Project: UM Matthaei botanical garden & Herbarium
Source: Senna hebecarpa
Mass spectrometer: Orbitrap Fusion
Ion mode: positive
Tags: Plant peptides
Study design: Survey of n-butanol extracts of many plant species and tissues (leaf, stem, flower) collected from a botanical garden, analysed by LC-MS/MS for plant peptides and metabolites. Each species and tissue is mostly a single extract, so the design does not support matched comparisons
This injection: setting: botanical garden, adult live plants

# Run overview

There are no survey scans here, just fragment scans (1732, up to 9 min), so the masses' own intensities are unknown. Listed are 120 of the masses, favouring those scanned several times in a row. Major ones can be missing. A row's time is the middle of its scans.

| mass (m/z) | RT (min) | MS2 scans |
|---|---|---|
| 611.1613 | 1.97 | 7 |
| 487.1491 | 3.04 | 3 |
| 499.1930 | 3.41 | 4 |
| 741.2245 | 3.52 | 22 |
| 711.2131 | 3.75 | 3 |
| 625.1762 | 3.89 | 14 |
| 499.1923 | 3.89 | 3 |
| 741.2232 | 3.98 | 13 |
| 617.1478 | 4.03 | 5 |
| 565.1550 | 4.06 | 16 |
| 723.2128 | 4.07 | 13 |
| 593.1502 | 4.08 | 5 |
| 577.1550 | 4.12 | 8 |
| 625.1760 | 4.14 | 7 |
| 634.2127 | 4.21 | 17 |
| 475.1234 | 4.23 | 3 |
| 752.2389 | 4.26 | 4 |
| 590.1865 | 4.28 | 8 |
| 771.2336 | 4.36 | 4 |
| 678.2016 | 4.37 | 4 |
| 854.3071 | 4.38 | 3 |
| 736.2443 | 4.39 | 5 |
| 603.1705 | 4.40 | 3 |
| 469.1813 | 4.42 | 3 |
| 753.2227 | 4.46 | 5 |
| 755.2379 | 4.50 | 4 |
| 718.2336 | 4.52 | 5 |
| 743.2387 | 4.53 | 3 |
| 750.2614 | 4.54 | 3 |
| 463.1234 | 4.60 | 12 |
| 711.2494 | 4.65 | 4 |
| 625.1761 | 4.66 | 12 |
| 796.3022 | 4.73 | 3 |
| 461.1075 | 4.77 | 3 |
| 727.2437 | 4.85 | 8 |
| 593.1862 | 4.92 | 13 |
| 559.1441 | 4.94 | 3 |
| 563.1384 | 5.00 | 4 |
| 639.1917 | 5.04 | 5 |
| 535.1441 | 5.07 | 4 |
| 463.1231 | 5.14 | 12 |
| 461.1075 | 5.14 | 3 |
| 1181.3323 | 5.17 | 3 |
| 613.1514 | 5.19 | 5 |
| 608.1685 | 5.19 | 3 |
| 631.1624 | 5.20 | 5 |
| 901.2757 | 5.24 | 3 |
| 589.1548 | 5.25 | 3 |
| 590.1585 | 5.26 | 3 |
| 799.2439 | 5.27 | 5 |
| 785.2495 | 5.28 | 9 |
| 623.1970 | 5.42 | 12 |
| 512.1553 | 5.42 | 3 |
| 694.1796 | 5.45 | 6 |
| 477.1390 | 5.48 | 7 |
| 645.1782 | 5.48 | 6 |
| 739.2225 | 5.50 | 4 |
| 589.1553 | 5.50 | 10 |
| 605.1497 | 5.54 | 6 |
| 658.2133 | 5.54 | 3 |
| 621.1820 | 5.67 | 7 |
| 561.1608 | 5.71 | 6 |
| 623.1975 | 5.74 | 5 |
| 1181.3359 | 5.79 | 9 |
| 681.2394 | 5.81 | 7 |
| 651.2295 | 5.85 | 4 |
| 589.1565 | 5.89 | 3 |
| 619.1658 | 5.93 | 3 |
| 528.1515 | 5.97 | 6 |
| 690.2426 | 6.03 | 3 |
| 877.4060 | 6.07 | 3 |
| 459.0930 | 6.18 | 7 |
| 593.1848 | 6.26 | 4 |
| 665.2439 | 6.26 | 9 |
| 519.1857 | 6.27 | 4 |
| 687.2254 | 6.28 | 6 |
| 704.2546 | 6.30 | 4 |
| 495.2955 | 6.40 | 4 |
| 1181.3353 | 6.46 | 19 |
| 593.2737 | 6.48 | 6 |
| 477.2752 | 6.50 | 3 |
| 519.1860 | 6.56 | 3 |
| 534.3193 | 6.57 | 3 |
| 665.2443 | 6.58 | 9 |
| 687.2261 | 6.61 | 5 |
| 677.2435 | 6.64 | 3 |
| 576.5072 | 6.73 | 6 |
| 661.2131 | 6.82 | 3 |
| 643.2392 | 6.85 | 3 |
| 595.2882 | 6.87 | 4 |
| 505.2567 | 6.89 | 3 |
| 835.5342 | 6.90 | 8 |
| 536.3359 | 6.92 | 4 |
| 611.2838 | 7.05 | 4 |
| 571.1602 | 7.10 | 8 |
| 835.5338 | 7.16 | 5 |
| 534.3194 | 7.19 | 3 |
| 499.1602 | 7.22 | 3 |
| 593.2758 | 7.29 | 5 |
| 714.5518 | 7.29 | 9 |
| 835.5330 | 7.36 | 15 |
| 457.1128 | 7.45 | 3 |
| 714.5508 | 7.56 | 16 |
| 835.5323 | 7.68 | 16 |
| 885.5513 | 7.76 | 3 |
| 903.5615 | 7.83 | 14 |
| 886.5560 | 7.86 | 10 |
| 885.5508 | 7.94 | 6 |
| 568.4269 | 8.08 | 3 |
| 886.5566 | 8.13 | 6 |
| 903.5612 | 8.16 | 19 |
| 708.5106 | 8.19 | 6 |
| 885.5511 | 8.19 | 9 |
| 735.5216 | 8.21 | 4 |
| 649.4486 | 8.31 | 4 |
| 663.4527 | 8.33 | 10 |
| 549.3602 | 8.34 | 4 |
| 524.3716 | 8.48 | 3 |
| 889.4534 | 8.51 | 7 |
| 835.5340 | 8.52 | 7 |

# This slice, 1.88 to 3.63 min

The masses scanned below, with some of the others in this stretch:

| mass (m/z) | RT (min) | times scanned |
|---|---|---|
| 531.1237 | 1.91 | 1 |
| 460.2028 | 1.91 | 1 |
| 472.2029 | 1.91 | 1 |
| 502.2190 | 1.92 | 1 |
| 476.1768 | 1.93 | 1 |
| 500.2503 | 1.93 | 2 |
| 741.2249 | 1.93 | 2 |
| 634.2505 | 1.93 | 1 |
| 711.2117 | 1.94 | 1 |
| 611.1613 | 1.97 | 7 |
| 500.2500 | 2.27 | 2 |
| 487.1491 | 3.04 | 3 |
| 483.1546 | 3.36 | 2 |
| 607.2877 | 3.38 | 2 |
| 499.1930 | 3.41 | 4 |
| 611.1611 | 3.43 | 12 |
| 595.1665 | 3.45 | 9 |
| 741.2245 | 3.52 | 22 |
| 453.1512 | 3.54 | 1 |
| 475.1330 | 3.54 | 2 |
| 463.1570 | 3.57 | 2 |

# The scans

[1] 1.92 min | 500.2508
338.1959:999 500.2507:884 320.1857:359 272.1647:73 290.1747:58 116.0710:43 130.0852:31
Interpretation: Ion C24H38NO10+, likely [M+H]+ of C24H37NO10; structure open. (p = 0.79).
Fragment ions: 116.0710 C5H10NO2+ | 272.1647 C17H22NO2+ | 290.1747 C17H24NO3+ | 320.1857 C18H26NO4+ | 338.1959 C18H28NO5+ | 500.2507 C24H38NO10+ precursor

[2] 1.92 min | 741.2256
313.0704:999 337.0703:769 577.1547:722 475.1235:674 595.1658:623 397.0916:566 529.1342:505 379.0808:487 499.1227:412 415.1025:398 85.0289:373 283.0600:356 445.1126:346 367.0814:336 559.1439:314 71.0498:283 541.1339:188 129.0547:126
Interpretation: Ion C33H41O19+, likely [M+H]+ of C33H40O19; structure open. (p = 0.99). Class: Flavonoids.
Fragment ions: 71.0498 C4H7O+ | 85.0289 C4H5O2+ | 129.0547 C6H9O3+ | 283.0600 C16H11O5+ | 313.0704 C17H13O6+ | 337.0703 C19H13O6+ | 367.0814 C20H15O7+ | 379.0808 C21H15O7+ | 397.0916 C21H17O8+ | 415.1025 C21H19O9+ | 445.1126 C22H21O10+ | 475.1235 C23H23O11+ | 499.1227 C25H23O11+ | 529.1342 C26H25O12+ | 559.1439 C27H27O13+ | 577.1547 C27H29O14+ | 595.1658 C27H31O15+

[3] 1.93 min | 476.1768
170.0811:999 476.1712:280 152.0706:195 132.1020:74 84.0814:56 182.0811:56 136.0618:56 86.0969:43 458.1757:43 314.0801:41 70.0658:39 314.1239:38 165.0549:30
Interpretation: Tentative composition C20H30NO12+. (p = 0.65).
Fragment ions: 84.0814 C5H10N+ | 86.0969 C5H12N+ | 132.1020 C6H14NO2+ | 152.0706 C8H10NO2+ | 170.0811 C8H12NO3+ | 182.0811 C9H12NO3+ | 476.1712 C20H30NO12+ precursor

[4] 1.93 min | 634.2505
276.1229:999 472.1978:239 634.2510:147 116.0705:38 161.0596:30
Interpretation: Tentative composition C31H40NO13+. A better scan would help confirm this. (p = 0.72).
Fragment ions: 276.1229 C15H18NO4+ | 472.1978 C25H30NO8+ | 634.2510 C31H40NO13+ precursor

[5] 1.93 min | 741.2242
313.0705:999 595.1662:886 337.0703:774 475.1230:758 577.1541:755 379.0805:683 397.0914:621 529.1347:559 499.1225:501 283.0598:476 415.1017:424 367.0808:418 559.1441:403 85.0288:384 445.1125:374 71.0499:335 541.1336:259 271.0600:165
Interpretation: Ion C33H41O19+, likely [M+H]+ of C33H40O19; structure open. (p = 0.98).
Fragment ions: 71.0499 C4H7O+ | 85.0288 C4H5O2+ | 271.0600 C15H11O5+ | 283.0598 C16H11O5+ | 313.0705 C17H13O6+ | 337.0703 C19H13O6+ | 367.0808 C20H15O7+ | 379.0805 C21H15O7+ | 397.0914 C21H17O8+ | 415.1017 C21H19O9+ | 445.1125 C22H21O10+ | 475.1230 C23H23O11+ | 499.1225 C25H23O11+ | 529.1347 C26H25O12+ | 559.1441 C27H27O13+ | 577.1541 C27H29O14+ | 595.1662 C27H31O15+

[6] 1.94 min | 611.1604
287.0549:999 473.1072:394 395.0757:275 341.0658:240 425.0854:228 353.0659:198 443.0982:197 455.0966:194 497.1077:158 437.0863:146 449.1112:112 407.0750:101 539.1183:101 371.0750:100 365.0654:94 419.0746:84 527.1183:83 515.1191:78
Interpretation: Ion formula C27H31O16+; adduct and structure open. (p = 1.00).
Fragment ions: 287.0549 C15H11O6+ | 341.0658 C18H13O7+ | 353.0659 C19H13O7+ | 371.0750 C19H15O8+ | 443.0982 C22H19O10+ | 473.1072 C23H21O11+ | 497.1077 C25H21O11+ | 515.1191 C25H23O12+ | 527.1183 C26H23O12+ | 539.1183 C27H23O12+

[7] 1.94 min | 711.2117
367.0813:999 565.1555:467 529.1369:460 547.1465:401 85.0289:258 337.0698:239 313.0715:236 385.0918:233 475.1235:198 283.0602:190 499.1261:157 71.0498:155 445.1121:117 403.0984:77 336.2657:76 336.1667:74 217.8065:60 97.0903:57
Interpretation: Ion C32H39O18+, likely [M+H]+ of C32H38O18; structure open. (p = 1.00). Class: Flavonoids.
Fragment ions: 71.0498 C4H7O+ | 85.0289 C4H5O2+ | 283.0602 C16H11O5+ | 313.0715 C17H13O6+ | 337.0698 C19H13O6+ | 367.0813 C20H15O7+ | 385.0918 C20H17O8+ | 445.1121 C22H21O10+ | 475.1235 C23H23O11+ | 499.1261 C25H23O11+ | 529.1369 C26H25O12+ | 547.1465 C26H27O13+ | 565.1555 C26H29O14+

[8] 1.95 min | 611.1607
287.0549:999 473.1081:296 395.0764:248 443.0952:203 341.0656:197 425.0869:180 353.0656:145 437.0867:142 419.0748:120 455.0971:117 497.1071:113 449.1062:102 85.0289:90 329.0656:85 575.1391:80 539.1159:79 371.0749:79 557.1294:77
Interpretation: Ion formula C27H31O16+; adduct and structure open. (p = 1.00).
Fragment ions: 85.0289 C4H5O2+ | 287.0549 C15H11O6+ | 329.0656 C17H13O7+ | 341.0656 C18H13O7+ | 353.0656 C19H13O7+ | 371.0749 C19H15O8+ | 449.1062 C21H21O11+ | 473.1081 C23H21O11+ | 497.1071 C25H21O11+ | 557.1294 C27H25O13+ | 575.1391 C27H27O14+

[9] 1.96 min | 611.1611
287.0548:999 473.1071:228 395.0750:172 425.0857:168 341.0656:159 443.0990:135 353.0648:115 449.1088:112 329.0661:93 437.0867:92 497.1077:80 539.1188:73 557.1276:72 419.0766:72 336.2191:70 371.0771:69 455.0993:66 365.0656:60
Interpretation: Ion formula C27H31O16+; adduct and structure open. (p = 1.00).
Fragment ions: 287.0548 C15H11O6+ | 329.0661 C17H13O7+ | 341.0656 C18H13O7+ | 353.0648 C19H13O7+ | 371.0771 C19H15O8+ | 443.0990 C22H19O10+ | 449.1088 C21H21O11+ | 473.1071 C23H21O11+ | 497.1077 C25H21O11+ | 539.1188 C27H23O12+ | 557.1276 C27H25O13+

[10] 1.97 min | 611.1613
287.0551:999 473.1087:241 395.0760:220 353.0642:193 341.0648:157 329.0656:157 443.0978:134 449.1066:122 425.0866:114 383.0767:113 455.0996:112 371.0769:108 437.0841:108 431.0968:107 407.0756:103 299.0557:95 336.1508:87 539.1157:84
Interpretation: Ion formula C27H31O16+; adduct and structure open. (p = 1.00).
Fragment ions: 287.0551 C15H11O6+ | 299.0557 C16H11O6+ | 329.0656 C17H13O7+ | 341.0648 C18H13O7+ | 353.0642 C19H13O7+ | 371.0769 C19H15O8+ | 383.0767 C20H15O8+ | 431.0968 C21H19O10+ | 443.0978 C22H19O10+ | 449.1066 C21H21O11+ | 473.1087 C23H21O11+

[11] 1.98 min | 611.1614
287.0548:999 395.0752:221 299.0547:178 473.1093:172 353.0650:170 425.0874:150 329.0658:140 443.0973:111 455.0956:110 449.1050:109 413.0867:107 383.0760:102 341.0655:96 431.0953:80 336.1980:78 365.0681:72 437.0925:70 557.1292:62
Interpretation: Ion formula C27H31O16+; adduct and structure open. (p = 1.00).
Fragment ions: 287.0548 C15H11O6+ | 299.0547 C16H11O6+ | 329.0658 C17H13O7+ | 341.0655 C18H13O7+ | 353.0650 C19H13O7+ | 383.0760 C20H15O8+ | 413.0867 C21H17O9+ | 437.0925 C16H21O14+ | 443.0973 C22H19O10+ | 473.1093 C23H21O11+ | 557.1292 C27H25O13+

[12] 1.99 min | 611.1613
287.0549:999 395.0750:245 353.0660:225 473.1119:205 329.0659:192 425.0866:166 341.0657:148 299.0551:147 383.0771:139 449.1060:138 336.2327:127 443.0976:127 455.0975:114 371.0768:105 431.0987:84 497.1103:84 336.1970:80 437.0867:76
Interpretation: Ion formula C27H31O16+; adduct and structure open. (p = 1.00).
Fragment ions: 287.0549 C15H11O6+ | 299.0551 C16H11O6+ | 329.0659 C17H13O7+ | 341.0657 C18H13O7+ | 353.0660 C19H13O7+ | 371.0768 C19H15O8+ | 383.0771 C20H15O8+ | 431.0987 C21H19O10+ | 443.0976 C22H19O10+ | 449.1060 C21H21O11+ | 473.1119 C16H25O16+ | 497.1103 C25H21O11+

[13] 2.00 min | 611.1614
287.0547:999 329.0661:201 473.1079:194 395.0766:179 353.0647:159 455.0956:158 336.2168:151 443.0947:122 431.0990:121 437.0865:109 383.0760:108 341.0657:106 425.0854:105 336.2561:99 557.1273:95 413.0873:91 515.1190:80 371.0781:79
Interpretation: Ion formula C27H31O16+; adduct and structure open. (p = 1.00).
Fragment ions: 287.0547 C15H11O6+ | 329.0661 C17H13O7+ | 341.0657 C18H13O7+ | 353.0647 C19H13O7+ | 371.0781 C19H15O8+ | 383.0760 C20H15O8+ | 413.0873 C21H17O9+ | 431.0990 C21H19O10+ | 473.1079 C23H21O11+ | 515.1190 C25H23O12+ | 557.1273 C27H25O13+

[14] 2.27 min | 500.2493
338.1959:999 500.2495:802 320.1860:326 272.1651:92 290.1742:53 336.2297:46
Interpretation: Ion C24H38NO10+, likely [M+H]+ of C24H37NO10; structure open. (p = 0.79).
Fragment ions: 272.1651 C17H22NO2+ | 290.1742 C17H24NO3+ | 320.1860 C18H26NO4+ | 338.1959 C18H28NO5+ | 500.2495 C24H38NO10+ precursor

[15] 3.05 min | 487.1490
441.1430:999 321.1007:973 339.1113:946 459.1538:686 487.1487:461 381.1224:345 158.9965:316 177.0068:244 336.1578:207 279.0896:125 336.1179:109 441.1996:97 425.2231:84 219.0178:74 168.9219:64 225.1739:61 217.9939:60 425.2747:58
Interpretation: Precursor loses CO to 459.1538, CH2O2 to 441.1430. Tentative formulas, best first: C19H27N4O9S+ 0.15. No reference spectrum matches.

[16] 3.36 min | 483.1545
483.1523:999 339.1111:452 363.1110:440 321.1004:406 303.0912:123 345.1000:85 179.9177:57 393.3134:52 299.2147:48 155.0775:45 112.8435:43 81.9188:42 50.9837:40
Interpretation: Precursor loses C6H10O5 to 321.1004, C6H12O6 to 303.0912. Tentative formulas, best first: C20H27N4O8S+ 0.10. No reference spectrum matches.

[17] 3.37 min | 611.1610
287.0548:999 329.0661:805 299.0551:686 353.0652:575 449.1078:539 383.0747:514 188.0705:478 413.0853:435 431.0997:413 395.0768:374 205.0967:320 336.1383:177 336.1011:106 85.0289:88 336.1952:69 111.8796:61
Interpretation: Ion formula C27H31O16+; adduct and structure open. (p = 1.00).
Fragment ions: 85.0289 C4H5O2+ | 287.0548 C15H11O6+ | 299.0551 C16H11O6+ | 329.0661 C17H13O7+ | 336.1011 C20H16O5+• | 353.0652 C19H13O7+ | 383.0747 C20H15O8+ | 413.0853 C21H17O9+ | 431.0997 C21H19O10+ | 449.1078 C21H21O11+

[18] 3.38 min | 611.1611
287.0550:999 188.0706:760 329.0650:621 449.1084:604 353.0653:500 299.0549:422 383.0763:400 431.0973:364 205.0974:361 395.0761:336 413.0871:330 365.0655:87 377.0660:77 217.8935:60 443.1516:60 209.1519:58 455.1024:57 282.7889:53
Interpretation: Ion formula C27H31O16+; adduct and structure open. (p = 1.00).
Fragment ions: 287.0550 C15H11O6+ | 299.0549 C16H11O6+ | 329.0650 C17H13O7+ | 353.0653 C19H13O7+ | 383.0763 C20H15O8+ | 413.0871 C21H17O9+ | 431.0973 C21H19O10+ | 449.1084 C21H21O11+ | 455.1024 C16H23O15+

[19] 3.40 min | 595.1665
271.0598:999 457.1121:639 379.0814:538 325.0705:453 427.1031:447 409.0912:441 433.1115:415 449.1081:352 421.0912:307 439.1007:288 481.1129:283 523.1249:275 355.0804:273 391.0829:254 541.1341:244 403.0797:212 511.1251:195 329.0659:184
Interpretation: Ion formula C27H31O15+; adduct and structure open. (p = 1.00).
Fragment ions: 271.0598 C15H11O5+ | 325.0705 C18H13O6+ | 329.0659 C17H13O7+ | 355.0804 C19H15O7+ | 427.1031 C22H19O9+ | 433.1115 C21H21O10+ | 449.1081 C21H21O11+ | 457.1121 C23H21O10+ | 481.1129 C25H21O10+ | 511.1251 C26H23O11+ | 523.1249 C27H23O11+ | 541.1341 C27H25O12+

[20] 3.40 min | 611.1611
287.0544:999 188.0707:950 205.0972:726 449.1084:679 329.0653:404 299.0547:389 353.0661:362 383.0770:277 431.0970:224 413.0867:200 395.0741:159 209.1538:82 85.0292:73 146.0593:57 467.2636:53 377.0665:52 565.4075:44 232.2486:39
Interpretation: Ion formula C27H31O16+; adduct and structure open. (p = 1.00).
Fragment ions: 85.0292 C4H5O2+ | 209.1538 C13H21O2+ | 287.0544 C15H11O6+ | 299.0547 C16H11O6+ | 329.0653 C17H13O7+ | 353.0661 C19H13O7+ | 383.0770 C20H15O8+ | 413.0867 C21H17O9+ | 431.0970 C21H19O10+ | 449.1084 C21H21O11+

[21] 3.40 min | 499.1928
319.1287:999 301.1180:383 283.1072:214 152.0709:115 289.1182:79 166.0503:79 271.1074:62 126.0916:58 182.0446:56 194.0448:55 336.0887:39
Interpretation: Ion C22H31N2O11+, likely [M+H]+ of C22H30N2O11; structure open. (p = 0.86).
Fragment ions: 126.0916 C7H12NO+ | 152.0709 C8H10NO2+ | 166.0503 C8H8NO3+ | 182.0446 C8H8NO4+ | 194.0448 C9H8NO4+ | 271.1074 C15H15N2O3+ | 289.1182 C15H17N2O4+ | 301.1180 C16H17N2O4+ | 319.1287 C16H19N2O5+

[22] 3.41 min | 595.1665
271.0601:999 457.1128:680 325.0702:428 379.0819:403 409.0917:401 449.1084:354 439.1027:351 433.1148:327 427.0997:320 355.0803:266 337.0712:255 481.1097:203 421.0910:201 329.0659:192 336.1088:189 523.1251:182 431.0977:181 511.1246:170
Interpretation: Ion formula C27H31O15+; adduct and structure open. (p = 1.00).
Fragment ions: 271.0601 C15H11O5+ | 325.0702 C18H13O6+ | 329.0659 C17H13O7+ | 337.0712 C19H13O6+ | 355.0803 C19H15O7+ | 431.0977 C21H19O10+ | 433.1148 C21H21O10+ | 449.1084 C21H21O11+ | 457.1128 C23H21O10+ | 511.1246 C26H23O11+ | 523.1251 C27H23O11+

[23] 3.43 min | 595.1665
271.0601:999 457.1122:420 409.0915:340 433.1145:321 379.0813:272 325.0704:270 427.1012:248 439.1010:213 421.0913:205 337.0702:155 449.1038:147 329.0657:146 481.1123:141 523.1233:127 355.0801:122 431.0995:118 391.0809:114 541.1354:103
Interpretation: Ion formula C27H31O15+; adduct and structure open. (p = 1.00).
Fragment ions: 271.0601 C15H11O5+ | 325.0704 C18H13O6+ | 329.0657 C17H13O7+ | 337.0702 C19H13O6+ | 355.0801 C19H15O7+ | 427.1012 C22H19O9+ | 431.0995 C21H19O10+ | 433.1145 C21H21O10+ | 457.1122 C23H21O10+ | 481.1123 C25H21O10+ | 523.1233 C27H23O11+ | 541.1354 C27H25O12+

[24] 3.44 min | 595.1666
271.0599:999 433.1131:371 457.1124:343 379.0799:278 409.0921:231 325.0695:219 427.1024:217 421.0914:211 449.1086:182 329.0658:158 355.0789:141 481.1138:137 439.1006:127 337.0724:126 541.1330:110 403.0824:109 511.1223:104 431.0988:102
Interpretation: Ion formula C27H31O15+; adduct and structure open. (p = 1.00).
Fragment ions: 271.0599 C15H11O5+ | 325.0695 C18H13O6+ | 329.0658 C17H13O7+ | 337.0724 C19H13O6+ | 427.1024 C22H19O9+ | 431.0988 C21H19O10+ | 433.1131 C21H21O10+ | 449.1086 C21H21O11+ | 457.1124 C23H21O10+ | 481.1138 C25H21O10+ | 511.1223 C26H23O11+ | 541.1330 C27H25O12+

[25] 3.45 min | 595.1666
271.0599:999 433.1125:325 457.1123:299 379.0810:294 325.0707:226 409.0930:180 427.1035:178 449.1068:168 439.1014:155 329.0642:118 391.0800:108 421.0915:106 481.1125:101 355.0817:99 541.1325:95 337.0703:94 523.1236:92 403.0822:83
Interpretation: Ion formula C27H31O15+; adduct and structure open. (p = 1.00).
Fragment ions: 271.0599 C15H11O5+ | 325.0707 C18H13O6+ | 329.0642 C17H13O7+ | 337.0703 C19H13O6+ | 355.0817 C19H15O7+ | 427.1035 C22H19O9+ | 433.1125 C21H21O10+ | 449.1068 C21H21O11+ | 457.1123 C23H21O10+ | 481.1125 C25H21O10+ | 523.1236 C27H23O11+ | 541.1325 C27H25O12+

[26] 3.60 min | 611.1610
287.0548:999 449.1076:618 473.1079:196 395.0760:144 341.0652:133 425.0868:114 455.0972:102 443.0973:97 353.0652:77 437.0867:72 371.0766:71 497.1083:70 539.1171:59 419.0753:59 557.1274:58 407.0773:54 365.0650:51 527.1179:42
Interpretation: Ion formula C27H31O16+; adduct and structure open. (p = 1.00).
Fragment ions: 287.0548 C15H11O6+ | 341.0652 C18H13O7+ | 353.0652 C19H13O7+ | 371.0766 C19H15O8+ | 443.0973 C22H19O10+ | 449.1076 C21H21O11+ | 473.1079 C23H21O11+ | 497.1083 C25H21O11+ | 527.1179 C26H23O12+ | 539.1171 C27H23O12+ | 557.1274 C27H25O13+

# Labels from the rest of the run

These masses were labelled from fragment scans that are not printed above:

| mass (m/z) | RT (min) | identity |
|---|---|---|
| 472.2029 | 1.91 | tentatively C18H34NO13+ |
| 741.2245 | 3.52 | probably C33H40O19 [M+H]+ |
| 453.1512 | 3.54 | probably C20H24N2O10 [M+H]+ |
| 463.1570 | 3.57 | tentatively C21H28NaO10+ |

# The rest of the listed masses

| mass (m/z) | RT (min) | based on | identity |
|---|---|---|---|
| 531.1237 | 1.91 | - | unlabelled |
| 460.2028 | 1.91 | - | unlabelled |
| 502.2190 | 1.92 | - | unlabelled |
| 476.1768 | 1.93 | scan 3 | tentatively C20H30NO12+ |
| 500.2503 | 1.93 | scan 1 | probably C24H37NO10 [M+H]+ |
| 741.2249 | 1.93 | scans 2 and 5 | probably C33H40O19 [M+H]+ |
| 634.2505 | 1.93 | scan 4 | tentatively C31H40NO13+ |
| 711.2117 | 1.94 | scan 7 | probably C32H38O18 [M+H]+ |
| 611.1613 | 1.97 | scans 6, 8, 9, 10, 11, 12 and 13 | C27H31O16+ |
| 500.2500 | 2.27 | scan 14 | probably C24H37NO10 [M+H]+ |
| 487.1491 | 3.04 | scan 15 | unlabelled |
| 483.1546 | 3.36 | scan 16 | unlabelled |
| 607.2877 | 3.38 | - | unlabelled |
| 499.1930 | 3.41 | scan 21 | probably C22H30N2O11 [M+H]+ |
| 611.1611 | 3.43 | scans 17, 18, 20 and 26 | C27H31O16+ |
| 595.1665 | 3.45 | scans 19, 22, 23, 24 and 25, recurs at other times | C27H31O15+ (perhaps background, or a peak's tail) |
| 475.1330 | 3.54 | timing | probably [M+Na]+ of the molecule that gives 453.1512 (C20H24N2O10) |

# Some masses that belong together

- At 3.54 min, 2 masses probably come from one molecule, C20H24N2O10: 453.1512 [M+H]+ and 475.1330 [M+Na]+.